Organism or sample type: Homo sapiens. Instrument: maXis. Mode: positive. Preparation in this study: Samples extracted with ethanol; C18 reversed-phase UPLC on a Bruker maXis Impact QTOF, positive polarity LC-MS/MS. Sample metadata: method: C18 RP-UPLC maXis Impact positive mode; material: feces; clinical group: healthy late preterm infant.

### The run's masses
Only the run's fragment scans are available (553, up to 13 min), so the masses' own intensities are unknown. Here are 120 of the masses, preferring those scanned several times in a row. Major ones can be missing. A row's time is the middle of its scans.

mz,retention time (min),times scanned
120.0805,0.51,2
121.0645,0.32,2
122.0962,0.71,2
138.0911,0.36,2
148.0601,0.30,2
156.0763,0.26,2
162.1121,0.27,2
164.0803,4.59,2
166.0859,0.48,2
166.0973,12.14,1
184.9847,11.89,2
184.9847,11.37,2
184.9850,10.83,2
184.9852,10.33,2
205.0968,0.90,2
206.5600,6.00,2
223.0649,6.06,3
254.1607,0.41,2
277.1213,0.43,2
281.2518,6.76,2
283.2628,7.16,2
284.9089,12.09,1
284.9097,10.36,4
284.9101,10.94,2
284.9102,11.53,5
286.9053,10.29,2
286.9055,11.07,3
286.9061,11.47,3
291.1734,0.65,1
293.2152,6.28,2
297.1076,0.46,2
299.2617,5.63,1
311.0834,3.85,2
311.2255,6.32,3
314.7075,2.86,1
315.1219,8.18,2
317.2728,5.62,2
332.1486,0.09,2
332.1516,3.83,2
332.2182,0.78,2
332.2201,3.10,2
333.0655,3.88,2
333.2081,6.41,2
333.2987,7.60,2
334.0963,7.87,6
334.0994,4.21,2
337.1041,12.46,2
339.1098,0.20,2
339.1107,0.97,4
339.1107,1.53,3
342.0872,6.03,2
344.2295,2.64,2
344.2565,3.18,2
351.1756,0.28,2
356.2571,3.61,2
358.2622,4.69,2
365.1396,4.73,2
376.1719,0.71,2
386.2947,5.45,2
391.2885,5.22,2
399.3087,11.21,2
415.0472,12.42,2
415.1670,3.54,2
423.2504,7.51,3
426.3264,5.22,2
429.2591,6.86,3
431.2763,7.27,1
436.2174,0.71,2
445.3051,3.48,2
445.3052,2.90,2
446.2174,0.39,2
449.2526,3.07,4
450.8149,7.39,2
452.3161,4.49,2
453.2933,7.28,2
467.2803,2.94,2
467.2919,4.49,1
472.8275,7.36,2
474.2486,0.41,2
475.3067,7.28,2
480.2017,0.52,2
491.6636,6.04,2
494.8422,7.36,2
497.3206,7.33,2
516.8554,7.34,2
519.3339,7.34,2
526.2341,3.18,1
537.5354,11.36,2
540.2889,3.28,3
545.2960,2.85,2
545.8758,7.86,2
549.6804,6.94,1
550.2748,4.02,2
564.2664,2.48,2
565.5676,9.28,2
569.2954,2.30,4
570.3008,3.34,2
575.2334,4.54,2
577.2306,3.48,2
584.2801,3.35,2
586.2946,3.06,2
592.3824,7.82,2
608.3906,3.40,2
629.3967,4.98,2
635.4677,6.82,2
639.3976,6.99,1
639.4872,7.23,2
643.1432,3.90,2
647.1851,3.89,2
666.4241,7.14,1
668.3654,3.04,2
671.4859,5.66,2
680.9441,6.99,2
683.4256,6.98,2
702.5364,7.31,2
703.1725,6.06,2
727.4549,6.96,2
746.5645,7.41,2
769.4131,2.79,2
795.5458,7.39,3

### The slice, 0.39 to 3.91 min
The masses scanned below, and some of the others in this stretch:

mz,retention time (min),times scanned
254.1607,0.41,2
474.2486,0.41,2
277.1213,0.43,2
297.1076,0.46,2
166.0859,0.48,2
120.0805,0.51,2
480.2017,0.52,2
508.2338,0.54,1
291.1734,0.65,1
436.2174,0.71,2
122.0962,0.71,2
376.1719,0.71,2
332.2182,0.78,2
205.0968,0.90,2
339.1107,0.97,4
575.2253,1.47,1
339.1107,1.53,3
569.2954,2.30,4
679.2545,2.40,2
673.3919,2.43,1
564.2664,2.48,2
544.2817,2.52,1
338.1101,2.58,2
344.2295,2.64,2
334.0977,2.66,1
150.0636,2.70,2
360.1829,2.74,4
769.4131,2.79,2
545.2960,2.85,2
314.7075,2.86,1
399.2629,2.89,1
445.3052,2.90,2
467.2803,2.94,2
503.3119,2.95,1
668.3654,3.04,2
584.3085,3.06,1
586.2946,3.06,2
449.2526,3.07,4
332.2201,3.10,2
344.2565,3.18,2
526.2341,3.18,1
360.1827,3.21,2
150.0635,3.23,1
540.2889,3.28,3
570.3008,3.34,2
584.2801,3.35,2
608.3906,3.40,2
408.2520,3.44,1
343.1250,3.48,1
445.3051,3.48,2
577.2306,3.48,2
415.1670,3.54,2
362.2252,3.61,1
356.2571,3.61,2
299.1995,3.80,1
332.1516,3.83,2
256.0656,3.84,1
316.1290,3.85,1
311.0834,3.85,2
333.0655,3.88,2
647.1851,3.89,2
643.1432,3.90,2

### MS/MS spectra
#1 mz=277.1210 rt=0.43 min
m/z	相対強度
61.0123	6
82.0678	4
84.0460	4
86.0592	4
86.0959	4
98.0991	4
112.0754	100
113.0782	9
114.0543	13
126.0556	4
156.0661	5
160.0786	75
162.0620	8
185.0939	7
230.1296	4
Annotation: Tentative formulas, best first: C11H21N2O4S+ 0.49. By mass alone: 114.0543 C5H8NO2+.

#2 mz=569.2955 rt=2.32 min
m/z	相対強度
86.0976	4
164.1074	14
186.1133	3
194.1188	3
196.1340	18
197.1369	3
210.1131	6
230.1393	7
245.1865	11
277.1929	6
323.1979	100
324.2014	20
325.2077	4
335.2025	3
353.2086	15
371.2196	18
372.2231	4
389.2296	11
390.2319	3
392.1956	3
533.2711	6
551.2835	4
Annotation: Tentative formulas, best first: C30H41N4O7+ 0.11.

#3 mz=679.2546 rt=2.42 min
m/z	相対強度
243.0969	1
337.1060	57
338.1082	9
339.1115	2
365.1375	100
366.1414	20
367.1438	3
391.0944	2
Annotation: Tentative formulas, best first: C28H43N2O17+ 0.12.

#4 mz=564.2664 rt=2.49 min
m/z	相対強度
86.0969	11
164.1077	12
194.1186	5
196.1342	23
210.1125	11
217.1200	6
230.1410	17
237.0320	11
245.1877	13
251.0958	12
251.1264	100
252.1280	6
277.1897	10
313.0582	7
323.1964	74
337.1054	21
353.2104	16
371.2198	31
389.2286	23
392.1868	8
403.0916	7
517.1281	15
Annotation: By mass alone: 164.1077 C10H14NO+, 86.0969 C5H12N+.

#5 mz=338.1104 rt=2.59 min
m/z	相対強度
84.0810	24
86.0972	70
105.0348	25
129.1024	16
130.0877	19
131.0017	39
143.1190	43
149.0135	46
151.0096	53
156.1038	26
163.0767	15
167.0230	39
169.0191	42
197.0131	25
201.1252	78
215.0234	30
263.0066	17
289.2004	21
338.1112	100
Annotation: By mass alone: 143.1190 C7H15N2O+, 86.0972 C5H12N+, 84.0810 C5H10N+.

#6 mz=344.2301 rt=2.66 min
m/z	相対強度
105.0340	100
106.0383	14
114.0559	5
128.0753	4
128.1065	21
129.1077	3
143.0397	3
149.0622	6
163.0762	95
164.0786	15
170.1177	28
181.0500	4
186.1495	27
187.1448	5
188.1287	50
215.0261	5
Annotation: Best ion formula, uncertain: C14H34NO8+. Confidence 0.73.
Annotated peaks: 188.1287 C9H18NO3+; 186.1495 C10H20NO2+; 170.1177 C9H16NO2+; 163.0762 C10H11O2+; 105.0340 C7H5O+

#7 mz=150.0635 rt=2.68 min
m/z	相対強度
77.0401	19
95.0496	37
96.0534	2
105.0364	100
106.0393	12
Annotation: Best ion formula, uncertain: C9H9O2+. The selected precursor is its M+1 isotope peak.

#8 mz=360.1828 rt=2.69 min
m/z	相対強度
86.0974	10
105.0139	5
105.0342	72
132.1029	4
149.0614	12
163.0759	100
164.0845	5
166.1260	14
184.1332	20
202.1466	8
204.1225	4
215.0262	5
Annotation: Tentatively Di(propylene glycol) dibenzoate, CC(COCC(C)OC(=O)c1ccccc1)OC(=O)c1ccccc1 or a related isomer (C20H22O5, [M+NH4]+). Confidence 0.58. Class: Benzene and substituted derivatives.
Annotated peaks: 204.1225 C9H18NO4+; 184.1332 C10H18NO2+; 163.0759 C10H11O2+; 105.0342 C7H5O+
Possible structures for C20H22O5 [M+NH4]+ (probability): Di(propylene glycol) dibenzoate, CC(COCC(C)OC(=O)c1ccccc1)OC(=O)c1ccccc1, p=29%; 2-(2-benzoyloxypropoxy)propyl benzoate, CC(COC(=O)c1ccccc1)OCC(C)OC(=O)c1ccccc1, p=13%; 3-(3-benzoyloxypropoxy)propyl benzoate, O=C(OCCCOCCCOC(=O)c1ccccc1)c1ccccc1, p=9%; 2-(1-benzoyloxypropan-2-yloxy)propyl benzoate, CC(COC(=O)c1ccccc1)OC(C)COC(=O)c1ccccc1, p=8%; other, p=41%

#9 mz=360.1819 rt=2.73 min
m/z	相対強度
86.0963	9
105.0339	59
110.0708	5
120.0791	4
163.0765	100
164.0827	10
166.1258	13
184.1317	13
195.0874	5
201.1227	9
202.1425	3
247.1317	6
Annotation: Tentatively Di(propylene glycol) dibenzoate, CC(COCC(C)OC(=O)c1ccccc1)OC(=O)c1ccccc1 or a related isomer (C20H22O5, [M+NH4]+). Confidence 0.57. Class: Benzene and substituted derivatives.
Annotated peaks: 247.1317 C15H19O3+; 163.0765 C10H11O2+; 105.0339 C7H5O+
Possible structures for C20H22O5 [M+NH4]+ (probability): Di(propylene glycol) dibenzoate, CC(COCC(C)OC(=O)c1ccccc1)OC(=O)c1ccccc1, p=28%; 2-(2-benzoyloxypropoxy)propyl benzoate, CC(COC(=O)c1ccccc1)OCC(C)OC(=O)c1ccccc1, p=13%; 3-(3-benzoyloxypropoxy)propyl benzoate, O=C(OCCCOCCCOC(=O)c1ccccc1)c1ccccc1, p=9%; 2-(1-benzoyloxypropan-2-yloxy)propyl benzoate, CC(COC(=O)c1ccccc1)OC(C)COC(=O)c1ccccc1, p=8%; other, p=42%

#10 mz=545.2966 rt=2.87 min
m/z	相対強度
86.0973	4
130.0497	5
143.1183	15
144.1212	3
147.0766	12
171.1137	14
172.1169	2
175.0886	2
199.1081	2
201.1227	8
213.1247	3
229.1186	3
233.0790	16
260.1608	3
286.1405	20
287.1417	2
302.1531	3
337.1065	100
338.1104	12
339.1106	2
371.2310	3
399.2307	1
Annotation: Best ion formula, uncertain: C23H41N6O9+. This scan alone may not settle the call. Much of the strong signal is not assigned to this ion.

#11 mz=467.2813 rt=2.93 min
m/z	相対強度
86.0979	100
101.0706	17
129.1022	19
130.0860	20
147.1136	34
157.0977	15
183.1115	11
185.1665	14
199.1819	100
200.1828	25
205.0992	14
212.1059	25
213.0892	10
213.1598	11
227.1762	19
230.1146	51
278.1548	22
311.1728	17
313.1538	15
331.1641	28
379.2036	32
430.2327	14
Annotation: The ion is C21H40N4NaO6+. This ion alone may not settle the call.

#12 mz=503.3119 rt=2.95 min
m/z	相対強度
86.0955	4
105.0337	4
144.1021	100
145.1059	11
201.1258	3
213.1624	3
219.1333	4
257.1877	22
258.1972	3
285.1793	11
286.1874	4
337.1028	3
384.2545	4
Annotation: Tentative formulas, best first: C28H43N2O6+ 0.22.

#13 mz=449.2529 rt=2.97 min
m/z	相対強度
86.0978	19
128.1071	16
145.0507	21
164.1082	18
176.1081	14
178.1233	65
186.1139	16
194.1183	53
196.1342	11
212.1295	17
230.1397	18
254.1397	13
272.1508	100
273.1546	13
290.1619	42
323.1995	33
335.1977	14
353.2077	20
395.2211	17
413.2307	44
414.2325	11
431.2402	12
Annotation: C20H37N2O9+; most likely C20H36N2O9 as [M+H]+. No structure assigned. Confidence 0.85.
Annotated peaks: 431.2402 C20H35N2O8+ (H2O lost); 413.2307 C20H33N2O7+ (2 H2O lost); 353.2077 C18H29N2O5+; 335.1977 C18H27N2O4+; 272.1508 C13H22NO5+; 254.1397 C13H20NO4+; 230.1397 C11H20NO4+; 212.1295 C11H18NO3+; 196.1342 C11H18NO2+; 194.1183 C11H16NO2+; 186.1139 C12H14N2+•; 178.1233 C11H16NO+; 176.1081 C11H14NO+; 128.1071 C7H14NO+

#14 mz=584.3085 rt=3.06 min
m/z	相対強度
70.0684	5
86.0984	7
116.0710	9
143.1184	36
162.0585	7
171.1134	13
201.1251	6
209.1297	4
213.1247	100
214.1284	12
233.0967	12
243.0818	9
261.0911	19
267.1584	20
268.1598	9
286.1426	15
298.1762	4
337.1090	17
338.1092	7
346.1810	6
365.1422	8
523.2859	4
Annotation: By mass alone: 143.1184 C7H15N2O+, 116.0710 C5H10NO2+.

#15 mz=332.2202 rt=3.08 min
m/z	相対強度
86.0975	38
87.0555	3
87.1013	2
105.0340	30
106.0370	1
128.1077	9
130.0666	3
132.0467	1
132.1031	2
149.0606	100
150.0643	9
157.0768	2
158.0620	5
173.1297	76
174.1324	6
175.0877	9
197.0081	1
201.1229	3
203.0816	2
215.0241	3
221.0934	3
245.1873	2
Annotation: C15H30N3O5+; most likely C15H29N3O5 as [M+H]+. No structure assigned. Confidence 0.97. Class: Carboxylic acids and derivatives.
Annotated peaks: 175.0877 C10H11N2O+; 149.0606 C9H9O2+; 128.1077 C7H14NO+; 105.0340 C7H5O+; 86.0975 C5H12N+
Possible structures for C15H29N3O5 [M+H]+ (probability): Ser-Leu-Leu, CC(C)CC(NC(=O)C(CC(C)C)NC(=O)C(N)CO)C(=O)O, p=15%; Ser-Ile-Leu, CCC(C)C(NC(=O)C(N)CO)C(=O)NC(CC(C)C)C(=O)O, p=5%; Ser-Leu-Ile, CCC(C)C(NC(=O)C(CC(C)C)NC(=O)C(N)CO)C(=O)O, p=4%; Ser-Ile-Ile, CCC(C)C(NC(=O)C(NC(=O)C(N)CO)C(C)CC)C(=O)O, p=4%; other, p=72%

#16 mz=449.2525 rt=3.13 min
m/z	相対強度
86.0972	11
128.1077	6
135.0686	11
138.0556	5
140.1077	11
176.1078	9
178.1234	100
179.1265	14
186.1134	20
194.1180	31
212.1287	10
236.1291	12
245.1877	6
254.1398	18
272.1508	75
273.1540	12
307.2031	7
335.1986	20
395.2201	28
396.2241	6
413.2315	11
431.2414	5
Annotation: C20H37N2O9+; most likely C20H36N2O9 as [M+H]+. No structure assigned. Confidence 0.89. Class: Carboxylic acids and derivatives.
Annotated peaks: 431.2414 C20H35N2O8+ (H2O lost); 395.2201 C20H31N2O6+ (3 H2O lost); 335.1986 C18H27N2O4+; 307.2031 C17H27N2O3+; 272.1508 C13H22NO5+; 254.1398 C13H20NO4+; 245.1877 C12H25N2O3+; 236.1291 C13H18NO3+; 212.1287 C11H18NO3+; 194.1180 C11H16NO2+; 186.1134 C9H16NO3+; 178.1234 C11H16NO+; 176.1078 C11H14NO+; 140.1077 C8H14NO+; 138.0556 C7H8NO2+; 135.0686 C8H9NO+•; 128.1077 C7H14NO+; 86.0972 C5H12N+

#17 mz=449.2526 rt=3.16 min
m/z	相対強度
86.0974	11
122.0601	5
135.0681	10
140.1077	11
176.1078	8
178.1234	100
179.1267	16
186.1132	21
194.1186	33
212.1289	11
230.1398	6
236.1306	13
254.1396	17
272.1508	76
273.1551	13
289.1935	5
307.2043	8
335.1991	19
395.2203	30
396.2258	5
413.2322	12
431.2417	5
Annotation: C20H37N2O9+; most likely C20H36N2O9 as [M+H]+. No structure assigned. Confidence 0.89. Class: Carboxylic acids and derivatives.
Annotated peaks: 431.2417 C20H35N2O8+ (H2O lost); 395.2203 C20H31N2O6+ (3 H2O lost); 272.1508 C13H22NO5+; 254.1396 C13H20NO4+; 236.1306 C16H16N2+•; 230.1398 C11H20NO4+; 212.1289 C11H18NO3+; 194.1186 C11H16NO2+; 186.1132 C9H16NO3+; 178.1234 C11H16NO+; 176.1078 C11H14NO+; 140.1077 C8H14NO+; 135.0681 C8H9NO+•; 122.0601 C7H8NO+; 86.0974 C5H12N+

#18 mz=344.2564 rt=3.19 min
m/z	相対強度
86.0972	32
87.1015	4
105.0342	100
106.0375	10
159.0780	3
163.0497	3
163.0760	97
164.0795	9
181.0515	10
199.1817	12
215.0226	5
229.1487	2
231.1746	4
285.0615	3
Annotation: C17H34N3O4+; most likely C17H33N3O4 as [M+H]+. No structure assigned. This scan alone may not settle the call. Confidence 0.73.
Annotated peaks: 199.1817 C11H23N2O+; 163.0760 C10H11O2+; 105.0342 C7H5O+; 86.0972 C5H12N+

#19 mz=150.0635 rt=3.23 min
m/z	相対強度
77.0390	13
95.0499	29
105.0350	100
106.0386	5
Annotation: Best ion formula, uncertain: C9H9O2+. The selected precursor is its M+1 isotope peak.

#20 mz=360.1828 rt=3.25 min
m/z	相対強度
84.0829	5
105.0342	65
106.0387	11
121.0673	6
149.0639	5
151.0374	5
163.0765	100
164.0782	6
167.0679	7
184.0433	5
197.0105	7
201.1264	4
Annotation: [M+NH4]+ of C20H22O5; best candidate, uncertain: Di(propylene glycol) dibenzoate, CC(COCC(C)OC(=O)c1ccccc1)OC(=O)c1ccccc1. Confidence 0.61. Class: Benzene and substituted derivatives.
Annotated peaks: 201.1264 C14H17O+; 163.0765 C10H11O2+; 105.0342 C7H5O+
Possible structures for C20H22O5 [M+NH4]+ (probability): Di(propylene glycol) dibenzoate, CC(COCC(C)OC(=O)c1ccccc1)OC(=O)c1ccccc1, p=61%; 2-(2-benzoyloxypropoxy)propyl benzoate, CC(COC(=O)c1ccccc1)OCC(C)OC(=O)c1ccccc1, p=14%; 2-(1-benzoyloxypropan-2-yloxy)propyl benzoate, CC(COC(=O)c1ccccc1)OC(C)COC(=O)c1ccccc1, p=6%; 3-(3-benzoyloxypropoxy)propyl benzoate, O=C(OCCCOCCCOC(=O)c1ccccc1)c1ccccc1, p=4%; other, p=15%

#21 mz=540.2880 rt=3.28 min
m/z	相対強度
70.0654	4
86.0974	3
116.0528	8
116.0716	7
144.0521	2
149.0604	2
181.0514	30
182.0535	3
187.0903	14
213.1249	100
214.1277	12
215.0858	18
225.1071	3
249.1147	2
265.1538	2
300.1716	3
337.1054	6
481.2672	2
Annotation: C25H42N5O6S+; most likely C25H41N5O6S as [M+H]+. No structure assigned. Confidence 0.79. Class: Polypeptides.
Annotated peaks: 213.1249 C10H17N2O3+; 187.0903 C8H15N2OS+; 116.0716 C5H10NO2+; 116.0528 C5H10NS+

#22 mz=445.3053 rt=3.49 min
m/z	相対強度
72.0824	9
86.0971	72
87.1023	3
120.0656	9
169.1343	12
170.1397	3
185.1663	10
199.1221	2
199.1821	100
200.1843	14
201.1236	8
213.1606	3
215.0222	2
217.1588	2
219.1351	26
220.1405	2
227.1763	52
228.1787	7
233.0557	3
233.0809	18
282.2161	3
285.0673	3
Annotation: C21H41N4O6+; most likely C21H40N4O6 as [M+H]+. No structure assigned. Confidence 0.99. Class: Polypeptides.
Annotated peaks: 227.1763 C12H23N2O2+; 219.1351 C9H19N2O4+; 201.1236 C9H17N2O3+; 169.1343 C9H17N2O+; 120.0656 C4H10NO3+; 86.0971 C5H12N+

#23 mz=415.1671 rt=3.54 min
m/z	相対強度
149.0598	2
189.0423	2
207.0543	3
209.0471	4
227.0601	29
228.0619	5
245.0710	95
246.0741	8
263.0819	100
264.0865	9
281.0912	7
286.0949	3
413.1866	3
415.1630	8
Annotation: Best ion formula, uncertain: C30H23O2+. May be an in-source fragment. Much of the strong signal is not assigned to this ion.

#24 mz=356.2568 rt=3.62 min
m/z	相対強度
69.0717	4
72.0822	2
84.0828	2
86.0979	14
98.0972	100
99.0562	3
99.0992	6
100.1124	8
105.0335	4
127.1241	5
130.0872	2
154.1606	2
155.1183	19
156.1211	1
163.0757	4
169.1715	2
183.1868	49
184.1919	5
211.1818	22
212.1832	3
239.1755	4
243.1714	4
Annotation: Best ion formula, uncertain: C18H34N3O4+. Confidence 0.70.
Annotated peaks: 239.1755 C13H23N2O2+; 211.1818 C12H23N2O+; 183.1868 C11H23N2+; 163.0757 C10H11O2+; 155.1183 C8H15N2O+; 105.0335 C7H5O+; 100.1124 C6H14N+; 98.0972 C6H12N+

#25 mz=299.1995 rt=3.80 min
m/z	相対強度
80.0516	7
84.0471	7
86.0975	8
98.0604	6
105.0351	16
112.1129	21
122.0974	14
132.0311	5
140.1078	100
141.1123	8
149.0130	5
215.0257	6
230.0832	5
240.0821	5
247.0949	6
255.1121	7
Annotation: By mass alone: 122.0974 C8H12N+, 112.1129 C7H14N+, 86.0975 C5H12N+.

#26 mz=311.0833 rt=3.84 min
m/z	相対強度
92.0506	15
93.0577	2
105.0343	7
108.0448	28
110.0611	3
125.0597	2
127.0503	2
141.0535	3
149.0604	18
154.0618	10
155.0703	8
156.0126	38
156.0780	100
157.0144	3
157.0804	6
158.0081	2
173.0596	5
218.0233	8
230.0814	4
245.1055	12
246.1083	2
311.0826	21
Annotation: [M+H]+ of C12H14N4O4S, probably Sulfadimethoxine, COc1cc(NS(=O)(=O)c2ccc(N)cc2)nc(OC)n1. Confidence 0.78. Class: Benzene and substituted derivatives.
Annotated peaks: 311.0826 C12H15N4O4S+ precursor; 218.0233 C6H8N3O4S+ (piece *S(=O)(=O)Nc1cc(OC)nc(OC)n1); 155.0703 C8H11O3+; 154.0618 C6H8N3O2+ (piece *Nc1cc(OC)nc(OC)n1); 149.0604 C9H9O2+; 108.0448 C6H6NO+; 105.0343 C7H5O+; 92.0506 C6H6N+ (piece *c1ccc(N)cc1)
Possible structures for C12H14N4O4S [M+H]+ (probability): Sulfadimethoxine, COc1cc(NS(=O)(=O)c2ccc(N)cc2)nc(OC)n1, p=78%; sulphamoprine, COc1cc(OC)nc(NS(=O)(=O)c2ccc(N)cc2)n1, p=9%; Sulfadoxine, COc1ncnc(NS(=O)(=O)c2ccc(N)cc2)c1OC, p=5%; other, p=8%

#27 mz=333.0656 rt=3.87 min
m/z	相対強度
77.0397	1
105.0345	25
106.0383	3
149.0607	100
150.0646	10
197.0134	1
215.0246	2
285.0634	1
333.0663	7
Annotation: Appears at about the same time as scan 26, and the two masses fit one molecule, C12H14N4O4S, as [M+H]+ there and [M+Na]+ here. From this scan alone: Tentative formulas, best first: C14H13N4O4S+ 0.23.

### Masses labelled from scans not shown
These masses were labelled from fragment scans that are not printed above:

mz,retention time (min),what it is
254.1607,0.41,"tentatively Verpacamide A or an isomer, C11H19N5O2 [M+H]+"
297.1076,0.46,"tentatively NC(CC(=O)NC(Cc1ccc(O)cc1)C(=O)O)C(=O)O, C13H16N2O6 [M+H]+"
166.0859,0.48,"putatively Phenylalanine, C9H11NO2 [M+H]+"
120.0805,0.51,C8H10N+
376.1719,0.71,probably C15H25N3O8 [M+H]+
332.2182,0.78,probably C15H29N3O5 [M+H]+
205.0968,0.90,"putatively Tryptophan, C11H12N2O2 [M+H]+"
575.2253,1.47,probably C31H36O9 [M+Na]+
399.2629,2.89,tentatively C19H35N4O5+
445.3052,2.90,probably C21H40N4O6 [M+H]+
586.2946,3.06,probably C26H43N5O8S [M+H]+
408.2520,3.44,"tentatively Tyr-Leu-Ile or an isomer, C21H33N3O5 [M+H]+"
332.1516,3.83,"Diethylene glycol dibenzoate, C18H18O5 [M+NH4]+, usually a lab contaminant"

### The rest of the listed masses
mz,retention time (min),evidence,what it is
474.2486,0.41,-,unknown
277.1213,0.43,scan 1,unknown
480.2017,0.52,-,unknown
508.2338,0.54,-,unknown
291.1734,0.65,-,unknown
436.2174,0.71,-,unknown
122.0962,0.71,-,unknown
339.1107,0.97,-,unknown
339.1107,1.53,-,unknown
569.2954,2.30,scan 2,unknown
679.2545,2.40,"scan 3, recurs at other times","unknown (perhaps background, or a peak's tail)"
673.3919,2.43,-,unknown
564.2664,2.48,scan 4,unknown
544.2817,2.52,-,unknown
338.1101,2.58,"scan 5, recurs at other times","unknown (perhaps background, or a peak's tail)"
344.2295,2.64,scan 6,tentatively C14H34NO8+
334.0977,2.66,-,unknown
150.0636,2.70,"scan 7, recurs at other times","perhaps an isotope peak of C9H9O2+ (perhaps background, or a peak's tail)"
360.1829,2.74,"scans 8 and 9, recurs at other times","tentatively Di(propylene glycol) dibenzoate or an isomer, C20H22O5 [M+NH4]+, usually a lab contaminant (perhaps background, or a peak's tail)"
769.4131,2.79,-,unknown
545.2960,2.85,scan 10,tentatively C23H41N6O9+ (the spectrum may be mixed)
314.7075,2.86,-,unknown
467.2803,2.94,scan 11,probably C21H40N4NaO6+
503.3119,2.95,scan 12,unknown
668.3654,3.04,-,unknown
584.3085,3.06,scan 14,unknown
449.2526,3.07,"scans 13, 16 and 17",probably C20H36N2O9 [M+H]+
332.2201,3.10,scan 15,probably C15H29N3O5 [M+H]+
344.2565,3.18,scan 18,probably C17H33N3O4 [M+H]+
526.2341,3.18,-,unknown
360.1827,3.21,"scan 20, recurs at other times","tentatively Di(propylene glycol) dibenzoate, C20H22O5 [M+NH4]+, usually a lab contaminant (perhaps background, or a peak's tail)"
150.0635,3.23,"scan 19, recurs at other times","perhaps an isotope peak of C9H9O2+ (perhaps background, or a peak's tail)"
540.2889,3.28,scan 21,probably C25H41N5O6S [M+H]+
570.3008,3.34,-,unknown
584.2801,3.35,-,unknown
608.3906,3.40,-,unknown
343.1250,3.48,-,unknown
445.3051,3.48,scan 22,probably C21H40N4O6 [M+H]+
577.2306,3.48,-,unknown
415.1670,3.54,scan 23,tentatively C30H23O2+ (the spectrum may be mixed)
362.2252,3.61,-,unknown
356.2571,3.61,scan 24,tentatively C18H34N3O4+
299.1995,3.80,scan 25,unknown
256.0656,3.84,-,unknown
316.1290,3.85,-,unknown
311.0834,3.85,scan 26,"likely Sulfadimethoxine, C12H14N4O4S [M+H]+, often an added standard"
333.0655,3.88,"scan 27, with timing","probably [M+Na]+ of the molecule that gives 311.0834 (likely Sulfadimethoxine), often an added standard"
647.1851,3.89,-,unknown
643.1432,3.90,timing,"probably [2M+Na]+ of the molecule that gives 311.0834 (likely Sulfadimethoxine), often an added standard"

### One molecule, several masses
- At 3.85 min, 3 masses probably come from one molecule, likely Sulfadimethoxine (C12H14N4O4S), often an added standard: 311.0834 [M+H]+, 333.0655 [M+Na]+ and 643.1432 [2M+Na]+.